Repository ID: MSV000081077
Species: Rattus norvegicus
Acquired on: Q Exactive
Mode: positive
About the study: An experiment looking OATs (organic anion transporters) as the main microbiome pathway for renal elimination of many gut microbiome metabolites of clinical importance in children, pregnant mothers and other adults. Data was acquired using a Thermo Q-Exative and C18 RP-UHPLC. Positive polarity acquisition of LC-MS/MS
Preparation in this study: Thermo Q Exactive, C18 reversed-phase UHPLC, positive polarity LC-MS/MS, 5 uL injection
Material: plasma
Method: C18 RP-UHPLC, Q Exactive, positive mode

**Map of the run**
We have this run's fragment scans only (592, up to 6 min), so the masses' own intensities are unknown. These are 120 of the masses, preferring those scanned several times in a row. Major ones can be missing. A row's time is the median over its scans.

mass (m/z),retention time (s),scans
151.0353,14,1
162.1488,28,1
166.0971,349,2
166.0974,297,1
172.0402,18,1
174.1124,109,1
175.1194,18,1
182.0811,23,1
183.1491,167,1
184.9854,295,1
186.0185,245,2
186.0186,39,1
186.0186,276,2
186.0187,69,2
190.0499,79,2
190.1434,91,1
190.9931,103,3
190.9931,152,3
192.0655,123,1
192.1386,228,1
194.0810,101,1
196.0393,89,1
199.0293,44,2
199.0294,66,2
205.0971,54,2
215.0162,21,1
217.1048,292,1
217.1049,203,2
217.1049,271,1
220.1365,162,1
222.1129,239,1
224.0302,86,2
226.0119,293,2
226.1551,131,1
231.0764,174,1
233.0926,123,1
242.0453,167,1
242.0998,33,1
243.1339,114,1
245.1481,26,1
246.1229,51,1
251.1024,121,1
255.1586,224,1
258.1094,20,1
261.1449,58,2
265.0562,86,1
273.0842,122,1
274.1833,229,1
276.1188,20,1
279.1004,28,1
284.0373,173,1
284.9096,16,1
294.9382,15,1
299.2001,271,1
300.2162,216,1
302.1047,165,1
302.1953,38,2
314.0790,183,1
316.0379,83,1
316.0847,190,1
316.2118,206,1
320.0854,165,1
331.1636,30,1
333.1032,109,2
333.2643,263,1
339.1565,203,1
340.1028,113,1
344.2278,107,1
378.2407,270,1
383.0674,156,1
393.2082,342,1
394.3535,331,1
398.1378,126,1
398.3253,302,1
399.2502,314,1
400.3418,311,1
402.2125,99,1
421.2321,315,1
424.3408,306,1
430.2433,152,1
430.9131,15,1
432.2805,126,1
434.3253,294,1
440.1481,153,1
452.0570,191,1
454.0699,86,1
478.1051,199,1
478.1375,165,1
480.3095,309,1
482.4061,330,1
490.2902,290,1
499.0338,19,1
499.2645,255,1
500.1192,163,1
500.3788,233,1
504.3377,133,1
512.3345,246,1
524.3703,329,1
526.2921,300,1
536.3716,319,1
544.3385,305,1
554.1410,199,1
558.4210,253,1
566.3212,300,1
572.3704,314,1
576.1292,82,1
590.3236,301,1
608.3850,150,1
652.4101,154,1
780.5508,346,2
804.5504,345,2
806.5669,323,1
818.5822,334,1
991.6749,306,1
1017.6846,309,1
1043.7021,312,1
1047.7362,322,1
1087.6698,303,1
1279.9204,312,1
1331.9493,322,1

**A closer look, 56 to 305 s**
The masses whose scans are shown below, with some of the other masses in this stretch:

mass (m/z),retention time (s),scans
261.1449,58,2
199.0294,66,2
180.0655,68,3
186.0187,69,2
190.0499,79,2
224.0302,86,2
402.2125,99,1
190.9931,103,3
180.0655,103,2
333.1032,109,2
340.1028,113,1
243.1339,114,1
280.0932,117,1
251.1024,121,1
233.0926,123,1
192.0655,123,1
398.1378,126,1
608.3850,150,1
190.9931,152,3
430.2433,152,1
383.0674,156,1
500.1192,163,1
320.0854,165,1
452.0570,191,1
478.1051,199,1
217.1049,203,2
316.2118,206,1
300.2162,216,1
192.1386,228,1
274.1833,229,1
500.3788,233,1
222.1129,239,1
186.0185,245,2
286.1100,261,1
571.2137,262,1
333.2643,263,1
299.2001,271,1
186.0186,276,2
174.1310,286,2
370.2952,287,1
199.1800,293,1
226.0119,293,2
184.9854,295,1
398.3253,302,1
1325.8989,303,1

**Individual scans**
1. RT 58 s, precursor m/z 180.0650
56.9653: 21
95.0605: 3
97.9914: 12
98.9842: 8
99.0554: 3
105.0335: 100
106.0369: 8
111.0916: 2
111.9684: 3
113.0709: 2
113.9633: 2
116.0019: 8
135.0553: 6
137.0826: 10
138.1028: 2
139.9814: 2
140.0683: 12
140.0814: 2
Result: Composition C9H10NO3+; not identified further. Class: Benzene and substituted derivatives.
Peaks: 105.0335: C7H5O+ loss of C2H5NO2

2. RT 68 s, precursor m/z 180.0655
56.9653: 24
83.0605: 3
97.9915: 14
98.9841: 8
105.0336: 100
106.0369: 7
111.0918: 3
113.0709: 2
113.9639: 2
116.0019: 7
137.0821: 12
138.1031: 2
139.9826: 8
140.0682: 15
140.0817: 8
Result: Composition C9H10NO3+; not identified further. Class: Benzene and substituted derivatives.
Peaks: 105.0336: C7H5O+ loss of C2H5NO2

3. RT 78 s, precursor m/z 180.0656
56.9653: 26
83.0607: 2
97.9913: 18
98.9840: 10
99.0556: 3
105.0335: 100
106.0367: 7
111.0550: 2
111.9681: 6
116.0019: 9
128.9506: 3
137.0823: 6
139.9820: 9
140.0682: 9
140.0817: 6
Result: Composition C9H10NO3+; not identified further. Class: Benzene and substituted derivatives.
Peaks: 105.0335: C7H5O+ loss of C2H5NO2

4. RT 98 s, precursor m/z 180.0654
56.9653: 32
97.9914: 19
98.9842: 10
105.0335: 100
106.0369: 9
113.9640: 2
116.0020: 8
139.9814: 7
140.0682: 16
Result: Composition C9H10NO3+; not identified further. Class: Benzene and substituted derivatives.
Peaks: 105.0335: C7H5O+ loss of C2H5NO2

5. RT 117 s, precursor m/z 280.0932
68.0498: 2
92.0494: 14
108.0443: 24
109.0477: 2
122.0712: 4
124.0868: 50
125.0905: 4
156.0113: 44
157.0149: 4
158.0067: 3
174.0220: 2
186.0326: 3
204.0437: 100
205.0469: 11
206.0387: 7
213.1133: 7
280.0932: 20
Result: Fragments with one fitting formula: 124.0868 C6H10N3+, 108.0443 C6H6NO+, 92.0494 C6H6N+. No formula scored well. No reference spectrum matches.

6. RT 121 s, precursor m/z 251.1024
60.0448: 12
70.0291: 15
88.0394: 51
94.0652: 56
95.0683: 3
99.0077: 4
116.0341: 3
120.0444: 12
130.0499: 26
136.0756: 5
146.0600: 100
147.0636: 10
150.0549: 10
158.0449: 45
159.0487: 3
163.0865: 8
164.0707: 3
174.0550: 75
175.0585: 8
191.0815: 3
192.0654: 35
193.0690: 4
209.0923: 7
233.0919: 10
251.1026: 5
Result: [M+H]+ of C12H14N2O4; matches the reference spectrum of CC(=O)NC(CC(=O)c1ccccc1N)C(=O)O. A positional isomer or stereoisomer could give the same spectrum.
Peaks: 60.0448: C2H6NO+ loss of C10H9NO3; 70.0291: C3H4NO+ loss of C9H11NO3; 88.0394: C3H6NO2+ loss of C9H9NO2; 94.0652: C6H8N+ (*c1ccccc1N); 99.0077: C4H3O3+ loss of C8H12N2O; 116.0341: C4H6NO3+ (*C(NC(C)=O)C(=O)O); 120.0444: C7H6NO+ (*C(=O)c1ccccc1N); 130.0499: C5H8NO3+ (*CC(NC(C)=O)C(=O)O); 136.0756: C8H10NO+ (*CC(=O)c1ccccc1N); 146.0600: C9H8NO+ loss of C3H7NO3; 150.0549: C8H8NO2+ loss of C4H7NO2; 158.0449: C6H8NO4+ (*C(=O)CC(NC(C)=O)C(=O)O); 163.0865: C9H11N2O+ loss of C3H4O3; 164.0707: C9H10NO2+ loss of C3H5NO2; 174.0550: C10H8NO2+ loss of C2H7NO2; 191.0815: C10H11N2O2+ loss of C2H4O2; 192.0654: C10H10NO3+ (*C(CC(=O)c1ccccc1N)C(=O)O); 209.0923: C10H13N2O3+ loss of C2H2O; 233.0919: C12H13N2O3+ loss of H2O; 251.1026: precursor

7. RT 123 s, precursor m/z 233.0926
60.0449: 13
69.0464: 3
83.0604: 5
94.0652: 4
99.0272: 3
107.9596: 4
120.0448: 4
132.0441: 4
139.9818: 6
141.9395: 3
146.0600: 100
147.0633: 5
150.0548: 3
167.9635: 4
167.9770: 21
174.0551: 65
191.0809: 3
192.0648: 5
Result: Elutes with scan 6, and together they fit one molecule, C12H14N2O4, as [M+H]+ there and [M+H-H2O]+ here. So this ion is probably C12H13N2O3+.
Ranked candidates: CC(=O)NC1CC(=O)c2ccccc2NC1=O as [M+H]+ (in silico): 16%; CC(=O)NC(=O)Cc1c[nH]c2ccc(O)cc12 as [M+H]+ (in silico): 5%; 2-acetamido-4-(2-aminophenyl)-4-oxobutanoic acid, CC(=O)NC(CC(=O)c1ccccc1N)C(=O)O as [M+H-H2O]+: 4%; none of these: 75%
Peaks: 60.0449: C2H6NO+ loss of C10H7NO2; 83.0604: C4H7N2+ loss of C8H6O3; 94.0652: C6H8N+ loss of C6H5NO3; 132.0441: C8H6NO+ loss of C4H7NO2; 146.0600: C9H8NO+ loss of C3H5NO2; 174.0551: C10H8NO2+ loss of C2H5NO; 192.0648: C10H10NO3+ loss of C2H3N

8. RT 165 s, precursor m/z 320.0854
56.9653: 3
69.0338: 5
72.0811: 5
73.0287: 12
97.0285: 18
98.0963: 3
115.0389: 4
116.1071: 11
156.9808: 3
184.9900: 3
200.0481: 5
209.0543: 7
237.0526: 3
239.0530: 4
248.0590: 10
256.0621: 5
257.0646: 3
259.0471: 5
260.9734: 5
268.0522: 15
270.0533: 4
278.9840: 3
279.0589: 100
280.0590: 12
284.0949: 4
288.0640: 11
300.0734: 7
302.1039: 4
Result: Fragments with one fitting formula: 116.1071 C6H14NO+, 97.0285 C5H5O2+, 73.0287 C3H5O2+, 72.0811 C4H10N+, 69.0338 C4H5O+. No formula scored well. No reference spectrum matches.

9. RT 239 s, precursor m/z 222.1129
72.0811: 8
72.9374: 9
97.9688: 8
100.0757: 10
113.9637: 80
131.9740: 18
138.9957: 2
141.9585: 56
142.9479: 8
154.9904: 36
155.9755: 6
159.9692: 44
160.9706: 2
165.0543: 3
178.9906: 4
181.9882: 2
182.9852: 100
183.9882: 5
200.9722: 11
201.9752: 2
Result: Tentative composition C12H16NO3+. The call may need more than this one scan. Much of the strong signal is not assigned to this ion.

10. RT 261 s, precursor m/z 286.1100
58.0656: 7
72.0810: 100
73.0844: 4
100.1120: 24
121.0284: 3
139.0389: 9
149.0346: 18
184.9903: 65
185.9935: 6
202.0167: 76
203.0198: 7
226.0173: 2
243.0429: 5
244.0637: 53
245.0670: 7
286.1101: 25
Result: [M+H]+ of probenecid (C13H19NO4S); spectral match. CCCN(CCC)S(=O)(=O)c1ccc(C(=O)O)cc1.
Peaks: 72.0810: C4H10N+; 100.1120: C6H14N+ (*N(CCC)CCC); 139.0389: C7H7O3+ loss of C6H13NOS; 184.9903: C7H5O4S+ (*S(=O)(=O)c1ccc(C(=O)O)cc1); 202.0167: C7H8NO4S+ loss of C6H12; 244.0637: C10H14NO4S+ loss of C3H6; 286.1101: precursor

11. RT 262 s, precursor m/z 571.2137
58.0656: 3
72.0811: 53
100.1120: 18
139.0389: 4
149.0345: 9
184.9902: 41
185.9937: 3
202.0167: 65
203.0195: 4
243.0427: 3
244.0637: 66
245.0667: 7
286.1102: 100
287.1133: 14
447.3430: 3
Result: Comes out with scan 10, and the two masses fit one molecule, C13H19NO4S, as [M+H]+ there and [2M+H]+ here. probenecid, CCCN(CCC)S(=O)(=O)c1ccc(C(=O)O)cc1; C13H19NO4S, [2M+H]+. No standard was run. Class: Benzene and substituted derivatives. This ion alone may not settle the call.
Peaks: 72.0811: C4H10N+; 100.1120: C6H14N+ (*N(CCC)CCC); 149.0345: C7H5N2O2+; 184.9902: C7H5O4S+ (*S(=O)(=O)c1ccc(C(=O)O)cc1); 202.0167: C7H8NO4S+; 244.0637: C10H14NO4S+ (*N(CCC)S(=O)(=O)c1ccc(C(=O)O)cc1); 286.1102: C13H20NO4S+

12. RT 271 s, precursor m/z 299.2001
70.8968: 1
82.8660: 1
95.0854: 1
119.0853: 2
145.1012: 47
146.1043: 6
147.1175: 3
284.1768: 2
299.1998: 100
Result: Tentative composition C20H27O2+.
Peaks: 119.0853: C9H11+ loss of C11H16O2; 145.1012: C11H13+ loss of C9H14O2; 147.1175: C11H15+ loss of C9H12O2; 299.1998: precursor

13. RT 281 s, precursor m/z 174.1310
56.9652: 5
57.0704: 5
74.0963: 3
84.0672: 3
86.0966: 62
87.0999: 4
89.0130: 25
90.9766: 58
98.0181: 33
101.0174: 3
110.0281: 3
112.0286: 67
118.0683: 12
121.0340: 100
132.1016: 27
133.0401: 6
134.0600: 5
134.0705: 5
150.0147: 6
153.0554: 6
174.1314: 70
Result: Tentative composition C9H20NS+. The call may need more than this one scan. Much of the strong signal is not assigned to this ion.

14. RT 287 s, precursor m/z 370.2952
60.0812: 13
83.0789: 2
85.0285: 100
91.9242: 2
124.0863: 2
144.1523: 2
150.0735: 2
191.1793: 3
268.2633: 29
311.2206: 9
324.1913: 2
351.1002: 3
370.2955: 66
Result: Lipid: CAR 14:1 (C21H39NO4, [M+H]+).
Peaks: 60.0812: C3H10N+; 85.0285: C4H5O2+; 268.2633: C17H34NO+ loss of C4H6O3; 311.2206: C18H31O4+ loss of C3H9N; 370.2955: precursor

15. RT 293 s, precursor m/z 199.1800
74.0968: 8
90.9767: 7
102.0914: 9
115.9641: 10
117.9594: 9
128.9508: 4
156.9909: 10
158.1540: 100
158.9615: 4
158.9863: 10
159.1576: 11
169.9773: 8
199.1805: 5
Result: Tentative composition C11H23N2O+. The call may need more than this one scan.
Peaks: 74.0968: C4H12N+ loss of C7H11NO; 102.0914: C5H12NO+ loss of C6H11N; 158.1540: C9H20NO+ loss of C2H3N; 199.1805: precursor

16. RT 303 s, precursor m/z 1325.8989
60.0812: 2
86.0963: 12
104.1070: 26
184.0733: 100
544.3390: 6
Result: Fragments with one fitting formula: 104.1070 C5H14NO+, 86.0963 C5H12N+. Commonly read as 104.1070 (choline), though other structures fit. No formula scored well. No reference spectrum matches.

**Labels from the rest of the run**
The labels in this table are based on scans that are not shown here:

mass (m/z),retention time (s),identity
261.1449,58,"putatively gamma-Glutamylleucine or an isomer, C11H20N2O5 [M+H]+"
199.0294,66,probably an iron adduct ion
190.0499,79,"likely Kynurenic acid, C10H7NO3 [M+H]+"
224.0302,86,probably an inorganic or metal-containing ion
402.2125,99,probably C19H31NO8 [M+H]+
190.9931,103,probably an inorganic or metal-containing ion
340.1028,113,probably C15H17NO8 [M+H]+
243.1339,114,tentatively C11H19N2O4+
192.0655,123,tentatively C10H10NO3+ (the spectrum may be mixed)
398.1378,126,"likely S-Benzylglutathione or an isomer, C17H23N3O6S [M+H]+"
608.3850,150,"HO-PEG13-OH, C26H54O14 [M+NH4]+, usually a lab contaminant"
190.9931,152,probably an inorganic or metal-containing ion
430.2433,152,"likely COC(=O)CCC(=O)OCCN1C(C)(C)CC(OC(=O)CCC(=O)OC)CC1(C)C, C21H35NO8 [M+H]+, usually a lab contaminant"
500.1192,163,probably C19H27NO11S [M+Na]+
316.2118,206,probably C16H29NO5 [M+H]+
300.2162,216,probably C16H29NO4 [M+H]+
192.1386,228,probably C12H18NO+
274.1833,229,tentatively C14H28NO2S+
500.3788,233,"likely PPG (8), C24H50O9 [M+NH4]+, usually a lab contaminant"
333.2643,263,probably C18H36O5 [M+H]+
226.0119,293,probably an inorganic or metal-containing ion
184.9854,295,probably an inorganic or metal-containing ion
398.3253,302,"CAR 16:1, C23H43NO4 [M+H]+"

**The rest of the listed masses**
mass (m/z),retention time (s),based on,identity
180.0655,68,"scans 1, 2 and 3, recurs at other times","C9H10NO3+ (perhaps background, or a peak's tail)"
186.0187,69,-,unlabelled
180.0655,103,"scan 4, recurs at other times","C9H10NO3+ (perhaps background, or a peak's tail)"
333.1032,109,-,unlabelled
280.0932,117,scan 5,unlabelled
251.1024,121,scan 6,"putatively CC(=O)NC(CC(=O)c1ccccc1N)C(=O)O, C12H14N2O4 [M+H]+"
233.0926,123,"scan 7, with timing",probably [M+H-H2O]+ of the molecule that gives 251.1024 (putatively CC(=O)NC(CC(=O)c1ccccc1N)C(=O)O)
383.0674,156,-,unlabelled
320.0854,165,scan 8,unlabelled
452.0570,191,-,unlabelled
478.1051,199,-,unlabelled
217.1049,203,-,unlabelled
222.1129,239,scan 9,tentatively C12H16NO3+ (the spectrum may be mixed)
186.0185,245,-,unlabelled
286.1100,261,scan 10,"putatively probenecid, C13H19NO4S [M+H]+"
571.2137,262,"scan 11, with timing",probably [2M+H]+ of the molecule that gives 286.1100 (putatively probenecid)
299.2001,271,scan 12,tentatively C20H27O2+
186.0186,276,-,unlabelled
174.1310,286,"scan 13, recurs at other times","tentatively C9H20NS+ (the spectrum may be mixed) (perhaps background, or a peak's tail)"
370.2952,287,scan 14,"CAR 14:1, C21H39NO4 [M+H]+"
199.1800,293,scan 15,tentatively C11H23N2O+
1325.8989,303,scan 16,unlabelled

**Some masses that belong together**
- At 121 s, 2 masses probably come from one molecule, putatively CC(=O)NC(CC(=O)c1ccccc1N)C(=O)O (C12H14N2O4): 251.1024 [M+H]+ and 233.0926 [M+H-H2O]+.
- At 261 s, 2 masses probably come from one molecule, putatively probenecid (C13H19NO4S): 286.1100 [M+H]+ and 571.2137 [2M+H]+.